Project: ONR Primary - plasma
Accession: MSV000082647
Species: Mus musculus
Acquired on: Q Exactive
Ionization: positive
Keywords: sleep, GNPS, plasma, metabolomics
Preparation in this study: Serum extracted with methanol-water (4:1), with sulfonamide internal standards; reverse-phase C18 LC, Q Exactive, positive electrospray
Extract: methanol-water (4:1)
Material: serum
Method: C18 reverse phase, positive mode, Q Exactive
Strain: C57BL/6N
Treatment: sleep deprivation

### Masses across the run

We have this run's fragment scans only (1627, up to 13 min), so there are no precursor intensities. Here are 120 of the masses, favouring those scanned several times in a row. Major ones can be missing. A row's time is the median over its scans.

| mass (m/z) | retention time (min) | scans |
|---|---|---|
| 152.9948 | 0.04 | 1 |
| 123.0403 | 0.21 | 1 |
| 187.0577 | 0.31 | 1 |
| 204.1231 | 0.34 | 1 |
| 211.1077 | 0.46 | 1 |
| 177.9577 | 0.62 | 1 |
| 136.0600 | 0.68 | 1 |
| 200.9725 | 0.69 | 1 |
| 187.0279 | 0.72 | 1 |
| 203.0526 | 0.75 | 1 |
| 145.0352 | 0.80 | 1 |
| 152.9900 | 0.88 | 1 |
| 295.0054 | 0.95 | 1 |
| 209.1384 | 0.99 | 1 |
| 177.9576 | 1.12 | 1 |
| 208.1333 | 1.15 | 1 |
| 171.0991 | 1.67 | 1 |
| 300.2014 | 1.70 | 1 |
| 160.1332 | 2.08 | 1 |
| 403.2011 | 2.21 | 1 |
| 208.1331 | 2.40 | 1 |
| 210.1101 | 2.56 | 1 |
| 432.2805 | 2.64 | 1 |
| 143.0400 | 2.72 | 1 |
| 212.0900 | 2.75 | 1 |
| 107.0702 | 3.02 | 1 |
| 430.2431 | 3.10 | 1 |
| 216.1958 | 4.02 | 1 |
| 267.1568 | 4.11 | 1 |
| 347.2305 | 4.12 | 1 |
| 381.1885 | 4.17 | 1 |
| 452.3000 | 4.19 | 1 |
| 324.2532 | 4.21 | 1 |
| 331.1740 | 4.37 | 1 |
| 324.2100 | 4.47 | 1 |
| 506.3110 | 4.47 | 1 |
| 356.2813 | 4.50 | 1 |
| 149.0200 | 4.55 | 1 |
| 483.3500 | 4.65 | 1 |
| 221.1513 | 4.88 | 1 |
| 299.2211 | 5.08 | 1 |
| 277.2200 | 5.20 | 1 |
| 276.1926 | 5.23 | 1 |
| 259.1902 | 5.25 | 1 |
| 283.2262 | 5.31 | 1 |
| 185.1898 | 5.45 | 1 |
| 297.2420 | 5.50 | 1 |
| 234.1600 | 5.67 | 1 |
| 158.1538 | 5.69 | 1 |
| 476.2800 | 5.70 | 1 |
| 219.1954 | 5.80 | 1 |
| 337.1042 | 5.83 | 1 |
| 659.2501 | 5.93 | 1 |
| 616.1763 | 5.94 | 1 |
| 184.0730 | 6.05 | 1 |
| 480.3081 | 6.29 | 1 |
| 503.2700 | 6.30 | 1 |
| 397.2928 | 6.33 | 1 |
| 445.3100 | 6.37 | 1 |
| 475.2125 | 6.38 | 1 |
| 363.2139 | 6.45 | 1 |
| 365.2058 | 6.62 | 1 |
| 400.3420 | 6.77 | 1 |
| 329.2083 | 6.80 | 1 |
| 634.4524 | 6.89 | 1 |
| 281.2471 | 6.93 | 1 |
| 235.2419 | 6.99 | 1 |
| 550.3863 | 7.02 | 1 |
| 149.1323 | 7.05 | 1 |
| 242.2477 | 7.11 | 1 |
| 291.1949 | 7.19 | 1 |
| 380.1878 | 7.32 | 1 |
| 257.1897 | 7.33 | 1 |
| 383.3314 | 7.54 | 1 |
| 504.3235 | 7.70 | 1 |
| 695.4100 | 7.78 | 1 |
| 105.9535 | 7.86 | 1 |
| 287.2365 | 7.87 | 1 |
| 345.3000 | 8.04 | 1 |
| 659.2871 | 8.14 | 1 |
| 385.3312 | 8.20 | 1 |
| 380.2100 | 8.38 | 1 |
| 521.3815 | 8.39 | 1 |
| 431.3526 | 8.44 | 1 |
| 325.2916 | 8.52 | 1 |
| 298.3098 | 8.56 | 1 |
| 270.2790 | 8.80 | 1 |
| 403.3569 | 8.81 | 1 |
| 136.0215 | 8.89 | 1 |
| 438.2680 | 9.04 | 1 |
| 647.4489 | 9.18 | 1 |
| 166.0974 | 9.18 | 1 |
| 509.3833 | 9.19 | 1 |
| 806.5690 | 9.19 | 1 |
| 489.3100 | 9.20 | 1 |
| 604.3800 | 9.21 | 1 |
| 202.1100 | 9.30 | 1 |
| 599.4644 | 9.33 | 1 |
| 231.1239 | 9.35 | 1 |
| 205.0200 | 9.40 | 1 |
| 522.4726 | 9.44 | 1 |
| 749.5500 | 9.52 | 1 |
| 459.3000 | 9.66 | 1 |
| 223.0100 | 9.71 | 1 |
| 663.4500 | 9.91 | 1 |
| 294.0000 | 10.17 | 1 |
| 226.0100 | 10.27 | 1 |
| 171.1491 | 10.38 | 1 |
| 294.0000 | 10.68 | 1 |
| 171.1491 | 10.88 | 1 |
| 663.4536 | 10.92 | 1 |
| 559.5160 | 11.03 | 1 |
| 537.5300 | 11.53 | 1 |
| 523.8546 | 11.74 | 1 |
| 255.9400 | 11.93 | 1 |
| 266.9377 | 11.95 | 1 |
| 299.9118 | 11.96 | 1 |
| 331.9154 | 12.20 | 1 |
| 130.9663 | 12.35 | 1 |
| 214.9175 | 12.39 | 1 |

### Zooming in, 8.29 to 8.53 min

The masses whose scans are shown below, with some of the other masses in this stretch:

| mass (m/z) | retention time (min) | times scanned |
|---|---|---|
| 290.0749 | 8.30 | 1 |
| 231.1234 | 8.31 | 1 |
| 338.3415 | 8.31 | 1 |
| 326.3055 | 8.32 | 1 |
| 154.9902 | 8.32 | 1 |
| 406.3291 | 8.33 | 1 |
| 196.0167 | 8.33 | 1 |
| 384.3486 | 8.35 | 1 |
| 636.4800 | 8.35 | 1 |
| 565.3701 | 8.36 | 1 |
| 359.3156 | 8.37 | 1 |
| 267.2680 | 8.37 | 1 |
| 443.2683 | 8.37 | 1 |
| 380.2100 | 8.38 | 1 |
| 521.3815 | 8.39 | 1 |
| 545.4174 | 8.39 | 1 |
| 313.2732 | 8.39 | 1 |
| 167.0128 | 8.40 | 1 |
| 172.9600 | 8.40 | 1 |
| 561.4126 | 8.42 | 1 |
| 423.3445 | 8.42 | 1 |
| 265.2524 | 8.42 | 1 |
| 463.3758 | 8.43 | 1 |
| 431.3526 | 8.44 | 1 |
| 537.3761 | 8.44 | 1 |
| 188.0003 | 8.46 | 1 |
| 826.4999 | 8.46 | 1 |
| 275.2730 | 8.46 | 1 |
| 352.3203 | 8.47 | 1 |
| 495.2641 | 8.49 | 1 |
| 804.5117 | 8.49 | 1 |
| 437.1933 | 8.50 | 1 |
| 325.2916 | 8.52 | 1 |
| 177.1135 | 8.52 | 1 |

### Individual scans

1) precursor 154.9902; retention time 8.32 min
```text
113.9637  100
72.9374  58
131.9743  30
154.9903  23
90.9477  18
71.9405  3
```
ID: Reads as inorganic or metal-containing ion.

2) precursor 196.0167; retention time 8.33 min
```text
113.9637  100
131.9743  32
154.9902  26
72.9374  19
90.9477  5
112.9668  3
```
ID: Reads as inorganic or metal-containing ion.

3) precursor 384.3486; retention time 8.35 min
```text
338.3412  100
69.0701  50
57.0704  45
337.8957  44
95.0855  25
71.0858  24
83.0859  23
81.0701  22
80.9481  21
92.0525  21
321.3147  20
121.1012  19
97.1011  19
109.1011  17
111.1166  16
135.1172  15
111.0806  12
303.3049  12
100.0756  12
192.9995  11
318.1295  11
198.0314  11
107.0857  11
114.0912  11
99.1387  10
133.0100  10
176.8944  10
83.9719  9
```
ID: Likely formula C23H45NO3 ([M+H]+, ion C23H46NO3+). This scan alone may not settle the call.
Chance of each structure for C23H45NO3 [M+H]+: 23-amino-23-oxotricosanoic acid, NC(=O)CCCCCCCCCCCCCCCCCCCCCC(=O)O: 0.08 | something else: 0.92
Fragment ions: 57.0704 = C4H9+ | 69.0701 = C5H9+ | 71.0858 = C5H11+ | 81.0701 = C6H9+ | 83.0859 = C6H11+ | 95.0855 = C7H11+ | 97.1011 = C7H13+ | 100.0756 = C5H10NO+ | 107.0857 = C8H11+ | 109.1011 = C8H13+ | 111.0806 = C7H11O+ | 111.1166 = C8H15+ | 114.0912 = C6H12NO+ | 121.1012 = C9H13+ | 135.1172 = C10H15+ | 303.3049 = C22H39+ | 321.3147 = C22H41O+ (loss of CH5NO2) | 338.3412 = C22H44NO+ (loss of CH2O2)

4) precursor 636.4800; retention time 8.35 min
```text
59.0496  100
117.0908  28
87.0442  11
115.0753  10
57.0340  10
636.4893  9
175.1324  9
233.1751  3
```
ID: Small ions: 117.0908 C6H13O2+, 115.0753 C6H11O2+, 87.0442 C4H7O2+, 59.0496 C3H7O+, 57.0340 C3H5O+. Formula candidates: C35H67NNaO7+ 0.20. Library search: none.

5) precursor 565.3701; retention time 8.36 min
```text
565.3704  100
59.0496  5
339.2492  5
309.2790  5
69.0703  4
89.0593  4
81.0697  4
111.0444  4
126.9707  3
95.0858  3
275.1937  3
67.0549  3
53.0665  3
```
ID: Likely formula C30H54O8 ([M+Na]+, ion C30H54NaO8+). Another ion of the same compound would help confirm this.
Fragment ions: 59.0496 = C3H7O+ | 67.0549 = C5H7+ | 69.0703 = C5H9+ | 81.0697 = C6H9+ | 95.0858 = C7H11+ | 111.0444 = C6H7O2+ | 309.2790 = C20H37O2+ | 339.2492 = C18H36NaO4+ | 565.3704 = C30H54NaO8+ precursor

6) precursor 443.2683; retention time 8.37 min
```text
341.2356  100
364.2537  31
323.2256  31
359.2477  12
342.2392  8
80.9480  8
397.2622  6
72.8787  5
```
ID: Formula candidates: C21H39N4O4S+ 0.43. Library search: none.

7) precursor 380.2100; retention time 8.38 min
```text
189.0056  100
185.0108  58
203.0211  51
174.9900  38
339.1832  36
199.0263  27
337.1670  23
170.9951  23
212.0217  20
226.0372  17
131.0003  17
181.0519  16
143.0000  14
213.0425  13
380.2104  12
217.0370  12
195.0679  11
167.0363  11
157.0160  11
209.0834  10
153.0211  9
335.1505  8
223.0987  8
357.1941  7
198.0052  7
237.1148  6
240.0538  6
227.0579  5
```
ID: Reads as metal adduct ion.

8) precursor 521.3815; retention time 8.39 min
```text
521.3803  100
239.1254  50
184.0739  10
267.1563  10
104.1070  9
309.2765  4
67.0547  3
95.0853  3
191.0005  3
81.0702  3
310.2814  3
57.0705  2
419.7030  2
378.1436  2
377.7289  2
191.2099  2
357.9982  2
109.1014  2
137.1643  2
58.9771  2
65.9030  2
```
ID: Tentative composition C29H54NaO6+.
Fragment ions: 57.0705 = C4H9+ | 67.0547 = C5H7+ | 81.0702 = C6H9+ | 95.0853 = C7H11+ | 109.1014 = C8H13+ | 239.1254 = C11H20NaO4+ | 267.1563 = C13H24NaO4+ | 309.2765 = C18H38NaO2+ | 521.3803 = C29H54NaO6+ precursor

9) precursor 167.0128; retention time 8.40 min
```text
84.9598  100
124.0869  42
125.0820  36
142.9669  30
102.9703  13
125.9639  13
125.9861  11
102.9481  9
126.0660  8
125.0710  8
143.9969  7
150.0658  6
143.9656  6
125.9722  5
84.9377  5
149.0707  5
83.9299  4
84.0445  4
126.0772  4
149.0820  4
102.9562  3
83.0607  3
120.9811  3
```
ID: Reads as inorganic or metal-containing ion. This scan alone may not settle the call.

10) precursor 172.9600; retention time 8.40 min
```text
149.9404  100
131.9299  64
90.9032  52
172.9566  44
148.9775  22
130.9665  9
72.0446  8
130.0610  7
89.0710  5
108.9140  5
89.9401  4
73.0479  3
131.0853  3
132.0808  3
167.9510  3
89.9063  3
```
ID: Reads as inorganic or metal-containing ion.

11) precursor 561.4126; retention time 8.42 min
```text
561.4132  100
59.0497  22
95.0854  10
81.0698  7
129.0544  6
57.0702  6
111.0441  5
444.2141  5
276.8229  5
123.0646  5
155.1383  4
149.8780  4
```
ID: Tentative composition C32H58NaO6+. This scan alone may not settle the call.
Fragment ions: 57.0702 = C4H9+ | 59.0497 = C3H7O+ | 81.0698 = C6H9+ | 95.0854 = C7H11+ | 111.0441 = C6H7O2+ | 123.0646 = C4H11O4+ | 129.0544 = C6H9O3+ | 561.4132 = C32H58NaO6+ precursor

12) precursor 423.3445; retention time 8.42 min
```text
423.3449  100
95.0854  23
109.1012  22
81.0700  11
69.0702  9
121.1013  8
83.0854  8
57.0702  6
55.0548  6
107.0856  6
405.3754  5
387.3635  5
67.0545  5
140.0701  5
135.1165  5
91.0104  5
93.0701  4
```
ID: Tentative composition C24H48NaO4+.
Fragment ions: 55.0548 = C4H7+ | 57.0702 = C4H9+ | 67.0545 = C5H7+ | 69.0702 = C5H9+ | 81.0700 = C6H9+ | 83.0854 = C6H11+ | 93.0701 = C7H9+ | 95.0854 = C7H11+ | 107.0856 = C8H11+ | 109.1012 = C8H13+ | 121.1013 = C9H13+ | 135.1165 = C10H15+ | 423.3449 = C24H48NaO4+ precursor

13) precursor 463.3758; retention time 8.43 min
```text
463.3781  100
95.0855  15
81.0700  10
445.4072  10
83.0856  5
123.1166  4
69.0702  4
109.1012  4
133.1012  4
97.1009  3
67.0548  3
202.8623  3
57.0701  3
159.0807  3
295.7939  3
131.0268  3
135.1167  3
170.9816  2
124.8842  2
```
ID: Small ions: 135.1167 C10H15+, 133.1012 C10H13+, 123.1166 C9H15+, 109.1012 C8H13+, 97.1009 C7H13+, 95.0855 C7H11+, 83.0856 C6H11+, 81.0700 C6H9+, 69.0702 C5H9+, 67.0548 C5H7+, 57.0701 C4H9+. No confident formula. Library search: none.

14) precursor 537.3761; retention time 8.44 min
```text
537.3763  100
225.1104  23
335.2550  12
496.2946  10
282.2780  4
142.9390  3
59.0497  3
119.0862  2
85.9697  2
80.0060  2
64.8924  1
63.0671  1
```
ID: Likely formula C29H54O7 ([M+Na]+, ion C29H54NaO7+).
Chance of each structure for C29H54O7 [M+Na]+: CCCCCCCCC(O)C(CCCCCCCC(=O)OC)OC(=O)CCCCCCCCC(=O)O: 0.09 | something else: 0.91
Fragment ions: 59.0497 = C3H7O+ | 119.0862 = C9H11+ | 225.1104 = C10H18NaO4+ | 335.2550 = C19H36NaO3+ | 537.3763 = C29H54NaO7+ precursor

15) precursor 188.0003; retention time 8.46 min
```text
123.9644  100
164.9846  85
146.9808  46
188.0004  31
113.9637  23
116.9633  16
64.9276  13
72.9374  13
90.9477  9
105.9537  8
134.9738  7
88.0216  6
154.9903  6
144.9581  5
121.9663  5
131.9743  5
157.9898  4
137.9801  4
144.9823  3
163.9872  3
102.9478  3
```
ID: Reads as inorganic or metal-containing ion.

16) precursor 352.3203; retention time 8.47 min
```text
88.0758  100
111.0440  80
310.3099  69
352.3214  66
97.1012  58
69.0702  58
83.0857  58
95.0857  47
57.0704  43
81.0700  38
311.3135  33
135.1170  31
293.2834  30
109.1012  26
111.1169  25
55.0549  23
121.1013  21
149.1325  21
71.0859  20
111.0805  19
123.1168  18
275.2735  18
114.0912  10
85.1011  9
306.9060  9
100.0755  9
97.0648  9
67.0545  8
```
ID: Likely formula C22H41NO2 ([M+H]+, ion C22H42NO2+). This scan alone may not settle the call.
Fragment ions: 55.0549 = C4H7+ | 57.0704 = C4H9+ | 67.0545 = C5H7+ | 69.0702 = C5H9+ | 71.0859 = C5H11+ | 81.0700 = C6H9+ | 83.0857 = C6H11+ | 85.1011 = C6H13+ | 88.0758 = C4H10NO+ | 95.0857 = C7H11+ | 97.0648 = C6H9O+ | 97.1012 = C7H13+ | 100.0755 = C5H10NO+ | 109.1012 = C8H13+ | 111.0440 = C6H7O2+ | 111.0805 = C7H11O+ | 111.1169 = C8H15+ | 114.0912 = C6H12NO+ | 121.1013 = C9H13+ | 123.1168 = C9H15+ | 135.1170 = C10H15+ | 149.1325 = C11H17+ | 275.2735 = C20H35+ (loss of C2H7NO2) | 293.2834 = C20H37O+ (loss of C2H5NO) | 310.3099 = C20H40NO+ (loss of C2H2O) | 352.3214 = C22H42NO2+ precursor

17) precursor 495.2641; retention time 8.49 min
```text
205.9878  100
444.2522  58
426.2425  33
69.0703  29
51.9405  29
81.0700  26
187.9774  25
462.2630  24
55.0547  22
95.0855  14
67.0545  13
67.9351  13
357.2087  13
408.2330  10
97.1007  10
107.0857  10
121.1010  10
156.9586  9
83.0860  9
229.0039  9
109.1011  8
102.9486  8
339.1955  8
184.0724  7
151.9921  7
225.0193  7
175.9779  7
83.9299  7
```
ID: Small ions: 121.1010 C9H13+, 109.1011 C8H13+, 107.0857 C8H11+, 97.1007 C7H13+, 95.0855 C7H11+, 83.0860 C6H11+, 81.0700 C6H9+, 69.0703 C5H9+, 67.0545 C5H7+, 55.0547 C4H7+. No confident formula. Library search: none.

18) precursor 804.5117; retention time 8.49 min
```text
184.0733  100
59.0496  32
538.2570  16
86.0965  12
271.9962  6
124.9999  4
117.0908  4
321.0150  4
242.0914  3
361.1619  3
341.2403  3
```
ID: Small ions: 86.0965 C5H12N+, 59.0496 C3H7O+. No confident formula. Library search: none.

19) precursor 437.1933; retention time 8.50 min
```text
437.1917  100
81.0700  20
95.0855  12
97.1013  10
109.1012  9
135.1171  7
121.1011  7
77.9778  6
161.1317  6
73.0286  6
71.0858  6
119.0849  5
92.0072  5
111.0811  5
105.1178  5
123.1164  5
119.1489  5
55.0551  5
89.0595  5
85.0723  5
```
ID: Tentative composition C24H30NaO6+.
Fragment ions: 55.0551 = C4H7+ | 71.0858 = C5H11+ | 73.0286 = C3H5O2+ | 81.0700 = C6H9+ | 95.0855 = C7H11+ | 97.1013 = C7H13+ | 109.1012 = C8H13+ | 111.0811 = C7H11O+ | 119.0849 = C9H11+ | 121.1011 = C9H13+ | 123.1164 = C9H15+ | 135.1171 = C10H15+ | 161.1317 = C12H17+ | 437.1917 = C24H30NaO6+ precursor

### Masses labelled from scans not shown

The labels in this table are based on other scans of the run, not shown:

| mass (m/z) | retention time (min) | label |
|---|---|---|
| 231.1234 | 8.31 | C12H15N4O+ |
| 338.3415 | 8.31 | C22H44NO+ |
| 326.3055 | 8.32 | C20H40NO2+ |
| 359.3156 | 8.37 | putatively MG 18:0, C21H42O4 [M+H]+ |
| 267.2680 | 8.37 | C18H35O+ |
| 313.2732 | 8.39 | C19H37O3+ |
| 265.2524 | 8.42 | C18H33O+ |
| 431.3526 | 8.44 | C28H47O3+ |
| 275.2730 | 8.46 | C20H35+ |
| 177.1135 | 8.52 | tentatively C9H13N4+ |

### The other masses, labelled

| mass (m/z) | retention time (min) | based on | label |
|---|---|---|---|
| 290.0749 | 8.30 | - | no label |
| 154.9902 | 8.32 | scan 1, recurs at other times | probably an inorganic or metal-containing ion (perhaps background, or a peak's tail) |
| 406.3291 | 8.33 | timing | probably [M+Na]+ of the molecule that gives 384.3486 (C23H45NO3) |
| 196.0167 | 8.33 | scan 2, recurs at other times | probably an inorganic or metal-containing ion (perhaps background, or a peak's tail) |
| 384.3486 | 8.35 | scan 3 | probably C23H45NO3 [M+H]+ |
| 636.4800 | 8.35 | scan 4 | no label |
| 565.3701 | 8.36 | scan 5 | probably C30H54O8 [M+Na]+ |
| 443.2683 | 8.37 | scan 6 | no label |
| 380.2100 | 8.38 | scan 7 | probably a metal adduct ion |
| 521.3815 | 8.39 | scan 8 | tentatively C29H54NaO6+ |
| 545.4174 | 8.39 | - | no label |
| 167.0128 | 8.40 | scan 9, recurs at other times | probably an inorganic or metal-containing ion (perhaps background, or a peak's tail) |
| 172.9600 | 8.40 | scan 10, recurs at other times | probably an inorganic or metal-containing ion (perhaps background, or a peak's tail) |
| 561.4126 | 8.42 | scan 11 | tentatively C32H58NaO6+ |
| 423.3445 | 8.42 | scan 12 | tentatively C24H48NaO4+ |
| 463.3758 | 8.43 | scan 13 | no label |
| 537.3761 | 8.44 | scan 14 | probably C29H54O7 [M+Na]+ |
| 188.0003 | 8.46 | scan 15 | probably an inorganic or metal-containing ion |
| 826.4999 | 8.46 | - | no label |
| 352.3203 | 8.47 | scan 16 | probably C22H41NO2 [M+H]+ |
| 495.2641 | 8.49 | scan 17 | no label |
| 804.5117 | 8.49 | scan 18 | no label |
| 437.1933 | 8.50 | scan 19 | tentatively C24H30NaO6+ |
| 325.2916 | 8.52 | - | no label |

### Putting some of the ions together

- At 8.35 min, 2 masses probably come from one molecule, C23H45NO3: 384.3486 [M+H]+ and 406.3291 [M+Na]+.